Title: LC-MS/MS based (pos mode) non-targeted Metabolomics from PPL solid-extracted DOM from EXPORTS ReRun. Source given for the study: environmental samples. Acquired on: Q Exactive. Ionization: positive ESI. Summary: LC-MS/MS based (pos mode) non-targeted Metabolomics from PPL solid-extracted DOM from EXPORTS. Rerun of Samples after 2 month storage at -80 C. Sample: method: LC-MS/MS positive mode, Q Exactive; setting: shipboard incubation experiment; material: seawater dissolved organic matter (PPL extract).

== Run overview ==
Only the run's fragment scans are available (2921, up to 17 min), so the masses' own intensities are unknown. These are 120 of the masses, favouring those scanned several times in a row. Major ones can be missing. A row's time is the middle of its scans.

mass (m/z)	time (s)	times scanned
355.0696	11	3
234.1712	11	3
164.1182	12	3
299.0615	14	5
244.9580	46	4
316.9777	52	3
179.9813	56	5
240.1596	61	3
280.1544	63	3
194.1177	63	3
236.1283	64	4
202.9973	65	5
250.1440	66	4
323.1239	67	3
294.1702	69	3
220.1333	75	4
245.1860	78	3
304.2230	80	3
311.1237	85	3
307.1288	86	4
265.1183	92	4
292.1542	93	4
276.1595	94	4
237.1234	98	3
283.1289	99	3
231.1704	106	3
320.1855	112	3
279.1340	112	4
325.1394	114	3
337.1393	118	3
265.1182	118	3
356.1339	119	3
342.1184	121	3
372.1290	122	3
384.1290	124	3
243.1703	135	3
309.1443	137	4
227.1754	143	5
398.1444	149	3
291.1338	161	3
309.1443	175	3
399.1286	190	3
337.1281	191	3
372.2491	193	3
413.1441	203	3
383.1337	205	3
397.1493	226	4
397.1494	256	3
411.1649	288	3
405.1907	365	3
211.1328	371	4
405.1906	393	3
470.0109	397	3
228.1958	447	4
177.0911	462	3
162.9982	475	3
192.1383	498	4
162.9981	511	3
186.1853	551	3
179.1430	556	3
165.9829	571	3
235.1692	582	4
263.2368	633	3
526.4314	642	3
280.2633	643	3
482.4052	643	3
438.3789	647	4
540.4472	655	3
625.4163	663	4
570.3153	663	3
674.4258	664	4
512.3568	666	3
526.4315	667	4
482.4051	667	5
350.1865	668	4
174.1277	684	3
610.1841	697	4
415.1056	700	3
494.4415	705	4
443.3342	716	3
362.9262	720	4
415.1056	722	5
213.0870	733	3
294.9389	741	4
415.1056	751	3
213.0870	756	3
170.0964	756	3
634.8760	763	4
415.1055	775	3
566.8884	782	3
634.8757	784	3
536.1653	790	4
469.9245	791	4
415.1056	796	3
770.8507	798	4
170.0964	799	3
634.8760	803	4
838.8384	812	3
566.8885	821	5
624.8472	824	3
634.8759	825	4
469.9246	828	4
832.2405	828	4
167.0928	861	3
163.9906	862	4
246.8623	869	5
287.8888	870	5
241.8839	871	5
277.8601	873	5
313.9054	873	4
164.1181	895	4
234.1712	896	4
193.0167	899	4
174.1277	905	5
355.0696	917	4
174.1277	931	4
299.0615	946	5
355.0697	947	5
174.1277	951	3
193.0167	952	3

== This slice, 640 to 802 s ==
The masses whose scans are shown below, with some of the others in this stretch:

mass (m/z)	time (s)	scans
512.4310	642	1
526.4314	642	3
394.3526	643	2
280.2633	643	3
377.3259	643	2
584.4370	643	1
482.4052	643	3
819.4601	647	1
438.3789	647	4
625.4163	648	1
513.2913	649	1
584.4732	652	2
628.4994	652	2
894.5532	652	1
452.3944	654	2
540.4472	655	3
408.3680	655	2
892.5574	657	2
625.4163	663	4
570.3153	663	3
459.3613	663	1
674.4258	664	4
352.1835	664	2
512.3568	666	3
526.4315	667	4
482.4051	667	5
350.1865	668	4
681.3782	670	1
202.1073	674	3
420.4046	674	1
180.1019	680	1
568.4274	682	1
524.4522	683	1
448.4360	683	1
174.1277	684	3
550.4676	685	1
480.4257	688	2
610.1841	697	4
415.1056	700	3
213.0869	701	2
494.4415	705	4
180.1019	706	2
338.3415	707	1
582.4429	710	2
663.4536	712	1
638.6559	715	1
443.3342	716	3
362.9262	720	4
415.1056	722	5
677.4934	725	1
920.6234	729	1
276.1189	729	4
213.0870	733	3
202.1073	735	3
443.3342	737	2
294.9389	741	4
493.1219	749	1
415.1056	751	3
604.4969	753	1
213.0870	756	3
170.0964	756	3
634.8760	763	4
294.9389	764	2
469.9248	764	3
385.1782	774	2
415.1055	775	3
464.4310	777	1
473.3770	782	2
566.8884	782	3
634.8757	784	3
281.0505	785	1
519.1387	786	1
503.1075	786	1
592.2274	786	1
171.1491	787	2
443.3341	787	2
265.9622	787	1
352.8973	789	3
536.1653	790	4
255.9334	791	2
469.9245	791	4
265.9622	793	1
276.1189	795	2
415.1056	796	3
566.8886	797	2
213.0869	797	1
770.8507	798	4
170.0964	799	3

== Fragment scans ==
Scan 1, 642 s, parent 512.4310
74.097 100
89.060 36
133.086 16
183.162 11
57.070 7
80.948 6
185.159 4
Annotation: Best ion formula, uncertain: C30H58NO5+. The call may need more than this one scan. Confidence 0.50.
Assigned peaks: 74.097 C4H12N+; 57.070 C4H9+

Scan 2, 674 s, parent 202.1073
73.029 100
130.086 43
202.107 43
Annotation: Composition C9H16NO4+; not identified further. Confidence 0.99. Likely class: Carboxylic acids and derivatives.
Assigned peaks: 202.107 C9H16NO4+ (precursor); 130.086 C6H12NO2+ loss of C3H4O2; 73.029 C3H5O2+

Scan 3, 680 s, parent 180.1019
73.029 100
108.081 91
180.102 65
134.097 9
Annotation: Composition C10H14NO2+; not identified further. Confidence 1.00.
Assigned peaks: 180.102 C10H14NO2+ (precursor); 134.097 C9H12N+ loss of CH2O2; 108.081 C7H10N+ loss of C3H4O2; 73.029 C3H5O2+
Chance of each structure for C10H13NO2 [M+H]+: 3-hydroxy-N-(4-methylphenyl)propanamide, Cc1ccc(NC(=O)CCO)cc1: 0.07; 5-(3-hydroxypropionyl)-2,3-dihydro-1H-pyrrolizine, O=C(CCO)c1ccc2n1CCC2: 0.03; none of these: 0.90

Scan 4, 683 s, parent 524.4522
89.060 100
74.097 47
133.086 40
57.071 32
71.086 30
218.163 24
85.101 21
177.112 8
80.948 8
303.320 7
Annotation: Composition C28H62NO7+; not identified further. Confidence 0.99.
Assigned peaks: 85.101 C6H13+; 71.086 C5H11+; 57.071 C4H9+

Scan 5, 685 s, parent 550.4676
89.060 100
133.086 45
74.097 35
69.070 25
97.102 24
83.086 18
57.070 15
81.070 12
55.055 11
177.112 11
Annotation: Composition C30H64NO7+; not identified further. Confidence 0.95. Likely class: Organooxygen compounds.
Assigned peaks: 97.102 C7H13+; 83.086 C6H11+; 81.070 C6H9+; 69.070 C5H9+; 57.070 C4H9+; 55.055 C4H7+

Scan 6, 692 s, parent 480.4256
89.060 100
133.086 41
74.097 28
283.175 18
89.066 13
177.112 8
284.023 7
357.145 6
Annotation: Composition C26H58NO6+; not identified further. Confidence 0.96.

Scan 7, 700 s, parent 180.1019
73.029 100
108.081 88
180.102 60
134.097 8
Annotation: Composition C10H14NO2+; not identified further. Confidence 1.00.
Assigned peaks: 180.102 C10H14NO2+ (precursor); 134.097 C9H12N+ loss of CH2O2; 108.081 C7H10N+ loss of C3H4O2; 73.029 C3H5O2+
Chance of each structure for C10H13NO2 [M+H]+: 3-hydroxy-N-(4-methylphenyl)propanamide, Cc1ccc(NC(=O)CCO)cc1: 0.07; 5-(3-hydroxypropionyl)-2,3-dihydro-1H-pyrrolizine, O=C(CCO)c1ccc2n1CCC2: 0.03; none of these: 0.90

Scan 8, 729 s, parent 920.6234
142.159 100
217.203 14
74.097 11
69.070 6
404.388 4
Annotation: Fragments with one fitting formula: 142.159 C9H20N+, 74.097 C4H12N+, 69.070 C5H9+. Formula: undetermined. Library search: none.

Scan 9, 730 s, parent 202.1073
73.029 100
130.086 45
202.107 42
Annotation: Composition C9H16NO4+; not identified further. Confidence 0.99.
Assigned peaks: 202.107 C9H16NO4+ (precursor); 130.086 C6H12NO2+ loss of C3H4O2; 73.029 C3H5O2+

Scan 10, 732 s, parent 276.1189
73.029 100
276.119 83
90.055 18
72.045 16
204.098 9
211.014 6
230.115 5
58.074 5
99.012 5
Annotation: Composition C10H18N3O6+; not identified further. Confidence 0.96.
Assigned peaks: 276.119 C10H18N3O6+ (precursor); 230.115 C9H16N3O4+ loss of CH2O2; 204.098 C7H14N3O4+ loss of C3H4O2; 90.055 C3H8NO2+; 73.029 C3H5O2+; 72.045 C3H6NO+

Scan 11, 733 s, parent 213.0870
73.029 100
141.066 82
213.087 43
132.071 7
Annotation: Composition C9H13N2O4+; not identified further. Confidence 0.98.
Assigned peaks: 213.087 C9H13N2O4+ (precursor); 141.066 C6H9N2O2+ loss of C3H4O2; 73.029 C3H5O2+

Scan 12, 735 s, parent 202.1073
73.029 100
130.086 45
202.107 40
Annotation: Composition C9H16NO4+; not identified further. Confidence 0.99.
Assigned peaks: 202.107 C9H16NO4+ (precursor); 130.086 C6H12NO2+ loss of C3H4O2; 73.029 C3H5O2+

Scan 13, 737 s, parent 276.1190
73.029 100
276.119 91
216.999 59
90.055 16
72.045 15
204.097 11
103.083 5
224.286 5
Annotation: Composition C10H18N3O6+; not identified further. Confidence 0.96.
Assigned peaks: 276.119 C10H18N3O6+ (precursor); 90.055 C3H8NO2+; 73.029 C3H5O2+; 72.045 C3H6NO+

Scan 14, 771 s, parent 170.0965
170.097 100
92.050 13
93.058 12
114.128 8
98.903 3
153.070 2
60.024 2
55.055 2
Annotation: Composition C12H12N+; not identified further. Confidence 1.00. Likely class: Benzene and substituted derivatives.
Assigned peaks: 170.097 C12H12N+ (precursor); 153.070 C12H9+ loss of NH3; 93.058 C6H7N+•; 92.050 C6H6N+ loss of C6H6; 55.055 C4H7+

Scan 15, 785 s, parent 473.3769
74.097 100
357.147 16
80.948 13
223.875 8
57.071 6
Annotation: Fragments with one fitting formula: 74.097 C4H12N+. Tentative formulas, best first: C26H53N2O3S+, score 0.13. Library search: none.

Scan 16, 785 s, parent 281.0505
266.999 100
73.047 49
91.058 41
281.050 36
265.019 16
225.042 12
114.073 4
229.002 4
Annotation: Likely siloxane background ion. Confidence 0.95.

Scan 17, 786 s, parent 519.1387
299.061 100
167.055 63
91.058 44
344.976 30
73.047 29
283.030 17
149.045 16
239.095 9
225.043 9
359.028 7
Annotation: Likely siloxane background ion. Confidence 0.95.

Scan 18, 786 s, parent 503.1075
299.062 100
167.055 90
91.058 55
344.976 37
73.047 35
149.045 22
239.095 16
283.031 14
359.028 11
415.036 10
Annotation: Likely siloxane background ion. Confidence 0.95.

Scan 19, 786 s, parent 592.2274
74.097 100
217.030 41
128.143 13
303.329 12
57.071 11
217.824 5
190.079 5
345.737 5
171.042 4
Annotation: Fragments with one fitting formula: 128.143 C8H18N+, 74.097 C4H12N+. Formula: undetermined. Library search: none.

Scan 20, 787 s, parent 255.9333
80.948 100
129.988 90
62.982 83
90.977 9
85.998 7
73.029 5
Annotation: Likely inorganic or metal-containing ion. Confidence 0.80.

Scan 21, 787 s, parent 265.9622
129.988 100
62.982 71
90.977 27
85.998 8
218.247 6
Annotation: Likely inorganic or metal-containing ion. Confidence 0.80.

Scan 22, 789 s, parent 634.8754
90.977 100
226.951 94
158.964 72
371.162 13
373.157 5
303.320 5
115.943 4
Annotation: Likely salt cluster ion. Confidence 0.80.

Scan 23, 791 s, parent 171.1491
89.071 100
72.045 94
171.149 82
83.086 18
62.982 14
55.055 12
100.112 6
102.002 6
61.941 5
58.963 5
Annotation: C9H19N2O+; most likely C9H18N2O as [M+H]+. No structure assigned. Confidence 0.89.
Assigned peaks: 171.149 C9H19N2O+ (precursor); 100.112 C6H14N+ loss of C3H5NO; 89.071 C3H9N2O+ loss of C6H10; 83.086 C6H11+ loss of C3H8N2O; 72.045 C3H6NO+ loss of C6H13N; 55.055 C4H7+
Chance of each structure for C9H18N2O [M+H]+: 3-Cyclohexyl-1,1-dimethylurea, CN(C)C(=O)NC1CCCCC1: 0.19; none of these: 0.81

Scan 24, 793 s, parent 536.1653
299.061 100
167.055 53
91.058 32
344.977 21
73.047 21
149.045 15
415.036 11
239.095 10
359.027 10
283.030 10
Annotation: Likely siloxane background ion. Confidence 0.95.

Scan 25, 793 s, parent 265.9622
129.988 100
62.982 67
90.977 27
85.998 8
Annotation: Likely inorganic or metal-containing ion. Confidence 0.80.

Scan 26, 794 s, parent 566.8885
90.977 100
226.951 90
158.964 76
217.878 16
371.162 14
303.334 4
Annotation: Likely salt cluster ion. Confidence 0.80.

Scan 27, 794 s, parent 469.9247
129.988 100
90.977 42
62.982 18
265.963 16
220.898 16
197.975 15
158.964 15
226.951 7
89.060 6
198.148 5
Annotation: Likely inorganic or metal-containing ion. Confidence 0.80.

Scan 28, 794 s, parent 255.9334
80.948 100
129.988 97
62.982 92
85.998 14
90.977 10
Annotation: Likely inorganic or metal-containing ion. Confidence 0.80.

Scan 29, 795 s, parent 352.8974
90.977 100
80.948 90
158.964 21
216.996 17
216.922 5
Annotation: Likely inorganic or metal-containing ion. Confidence 0.80.

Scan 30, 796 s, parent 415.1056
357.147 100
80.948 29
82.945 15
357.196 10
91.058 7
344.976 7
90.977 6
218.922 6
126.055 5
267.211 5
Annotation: Fragments with one fitting formula: 126.055 C6H8NO2+. Formula: undetermined. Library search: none.

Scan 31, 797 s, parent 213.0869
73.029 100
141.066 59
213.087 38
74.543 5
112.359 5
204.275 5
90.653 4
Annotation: C9H13N2O4+; most likely C9H12N2O4 as [M+H]+. No structure assigned. Confidence 0.84.
Assigned peaks: 213.087 C9H13N2O4+ (precursor); 141.066 C6H9N2O2+ loss of C3H4O2; 73.029 C3H5O2+
Chance of each structure for C9H12N2O4 [M+H]+: 3-[3-(2-carboxyethyl)imidazol-3-ium-1-yl]propanoic acid, O=C([O-])CC[n+]1ccn(CCC(=O)O)c1: 0.15; none of these: 0.85

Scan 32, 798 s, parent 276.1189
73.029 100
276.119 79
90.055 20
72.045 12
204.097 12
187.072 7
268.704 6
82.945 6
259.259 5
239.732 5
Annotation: Fragments with one fitting formula: 90.055 C3H8NO2+, 72.045 C3H6NO+. Formula: undetermined. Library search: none.

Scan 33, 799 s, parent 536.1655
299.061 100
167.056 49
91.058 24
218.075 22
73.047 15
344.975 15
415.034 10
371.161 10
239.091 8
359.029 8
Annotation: Likely siloxane background ion. Confidence 0.95.

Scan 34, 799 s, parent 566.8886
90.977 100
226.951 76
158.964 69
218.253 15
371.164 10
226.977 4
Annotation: Likely salt cluster ion. Confidence 0.80.

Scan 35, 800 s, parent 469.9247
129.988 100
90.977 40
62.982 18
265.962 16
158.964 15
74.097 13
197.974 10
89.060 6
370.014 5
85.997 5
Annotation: Likely inorganic or metal-containing ion. Confidence 0.80.

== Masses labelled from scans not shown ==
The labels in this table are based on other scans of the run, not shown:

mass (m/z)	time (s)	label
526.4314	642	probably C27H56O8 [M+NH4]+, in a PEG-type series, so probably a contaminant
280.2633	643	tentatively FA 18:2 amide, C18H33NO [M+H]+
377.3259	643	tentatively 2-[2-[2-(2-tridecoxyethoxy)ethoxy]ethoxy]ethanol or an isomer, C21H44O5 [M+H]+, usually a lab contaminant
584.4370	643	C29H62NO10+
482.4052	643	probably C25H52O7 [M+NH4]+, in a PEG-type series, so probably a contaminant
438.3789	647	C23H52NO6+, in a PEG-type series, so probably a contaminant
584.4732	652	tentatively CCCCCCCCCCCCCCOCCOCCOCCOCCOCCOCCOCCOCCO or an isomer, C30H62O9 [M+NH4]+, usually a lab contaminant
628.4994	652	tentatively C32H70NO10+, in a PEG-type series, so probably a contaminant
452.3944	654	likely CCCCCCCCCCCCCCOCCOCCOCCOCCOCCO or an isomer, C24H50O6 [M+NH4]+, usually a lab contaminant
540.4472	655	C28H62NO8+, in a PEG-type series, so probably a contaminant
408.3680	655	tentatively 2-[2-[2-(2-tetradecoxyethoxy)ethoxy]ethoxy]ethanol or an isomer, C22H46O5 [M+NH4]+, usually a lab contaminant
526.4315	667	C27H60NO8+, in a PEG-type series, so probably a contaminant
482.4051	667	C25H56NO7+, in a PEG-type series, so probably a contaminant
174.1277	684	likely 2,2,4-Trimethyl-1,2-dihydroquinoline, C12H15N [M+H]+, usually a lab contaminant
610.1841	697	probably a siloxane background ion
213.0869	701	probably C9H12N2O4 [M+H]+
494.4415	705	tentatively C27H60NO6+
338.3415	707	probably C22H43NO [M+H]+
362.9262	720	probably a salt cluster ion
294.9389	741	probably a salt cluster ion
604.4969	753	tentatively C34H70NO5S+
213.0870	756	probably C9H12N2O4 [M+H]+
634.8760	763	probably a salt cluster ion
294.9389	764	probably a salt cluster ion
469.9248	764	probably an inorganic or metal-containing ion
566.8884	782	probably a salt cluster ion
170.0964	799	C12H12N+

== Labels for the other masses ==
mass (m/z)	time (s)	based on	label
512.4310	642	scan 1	tentatively C30H58NO5+
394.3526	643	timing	probably [M+NH4]+ of the molecule that gives 377.3259 (C21H44O5), usually a lab contaminant
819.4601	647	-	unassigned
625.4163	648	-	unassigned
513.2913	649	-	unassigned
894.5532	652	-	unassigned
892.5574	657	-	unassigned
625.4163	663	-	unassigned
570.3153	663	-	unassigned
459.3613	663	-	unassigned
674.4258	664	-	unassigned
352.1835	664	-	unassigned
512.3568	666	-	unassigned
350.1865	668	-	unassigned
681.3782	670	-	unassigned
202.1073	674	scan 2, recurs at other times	C9H16NO4+ (perhaps background, or a peak's tail)
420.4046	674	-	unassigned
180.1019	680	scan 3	C10H14NO2+
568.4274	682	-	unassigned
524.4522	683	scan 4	C28H62NO7+
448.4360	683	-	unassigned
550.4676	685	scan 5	C30H64NO7+
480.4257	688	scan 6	C26H58NO6+
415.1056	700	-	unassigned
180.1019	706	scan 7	C10H14NO2+
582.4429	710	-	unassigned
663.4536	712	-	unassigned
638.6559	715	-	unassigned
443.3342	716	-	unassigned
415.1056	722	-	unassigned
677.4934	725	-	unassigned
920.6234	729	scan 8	unassigned
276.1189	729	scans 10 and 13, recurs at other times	C10H18N3O6+ (perhaps background, or a peak's tail)
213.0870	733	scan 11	C9H13N2O4+
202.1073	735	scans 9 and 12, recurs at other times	C9H16NO4+ (perhaps background, or a peak's tail)
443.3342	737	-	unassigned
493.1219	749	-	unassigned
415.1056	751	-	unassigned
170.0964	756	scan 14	C12H12N+
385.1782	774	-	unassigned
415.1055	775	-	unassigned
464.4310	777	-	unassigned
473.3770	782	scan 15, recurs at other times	unassigned (perhaps background, or a peak's tail)
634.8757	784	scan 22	probably a salt cluster ion
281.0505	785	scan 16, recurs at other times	probably a siloxane background ion (perhaps background, or a peak's tail)
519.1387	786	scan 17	probably a siloxane background ion
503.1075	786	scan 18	probably a siloxane background ion
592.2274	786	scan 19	unassigned
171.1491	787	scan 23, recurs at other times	probably C9H18N2O [M+H]+ (perhaps background, or a peak's tail)
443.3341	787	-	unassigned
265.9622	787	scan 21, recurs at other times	probably an inorganic or metal-containing ion (perhaps background, or a peak's tail)
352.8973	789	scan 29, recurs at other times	probably an inorganic or metal-containing ion (perhaps background, or a peak's tail)
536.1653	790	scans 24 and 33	probably a siloxane background ion
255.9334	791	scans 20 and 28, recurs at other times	probably an inorganic or metal-containing ion (perhaps background, or a peak's tail)
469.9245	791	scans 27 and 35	probably an inorganic or metal-containing ion
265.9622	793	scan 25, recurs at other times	probably an inorganic or metal-containing ion (perhaps background, or a peak's tail)
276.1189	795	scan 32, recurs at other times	unassigned (perhaps background, or a peak's tail)
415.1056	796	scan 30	unassigned
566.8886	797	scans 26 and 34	probably a salt cluster ion
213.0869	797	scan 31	probably C9H12N2O4 [M+H]+
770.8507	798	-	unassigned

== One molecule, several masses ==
- At 643 s, 2 masses probably come from one molecule, tentatively 2-[2-[2-(2-tridecoxyethoxy)ethoxy]ethoxy]ethanol or an isomer (C21H44O5), usually a lab contaminant: 377.3259 [M+H]+ and 394.3526 [M+NH4]+.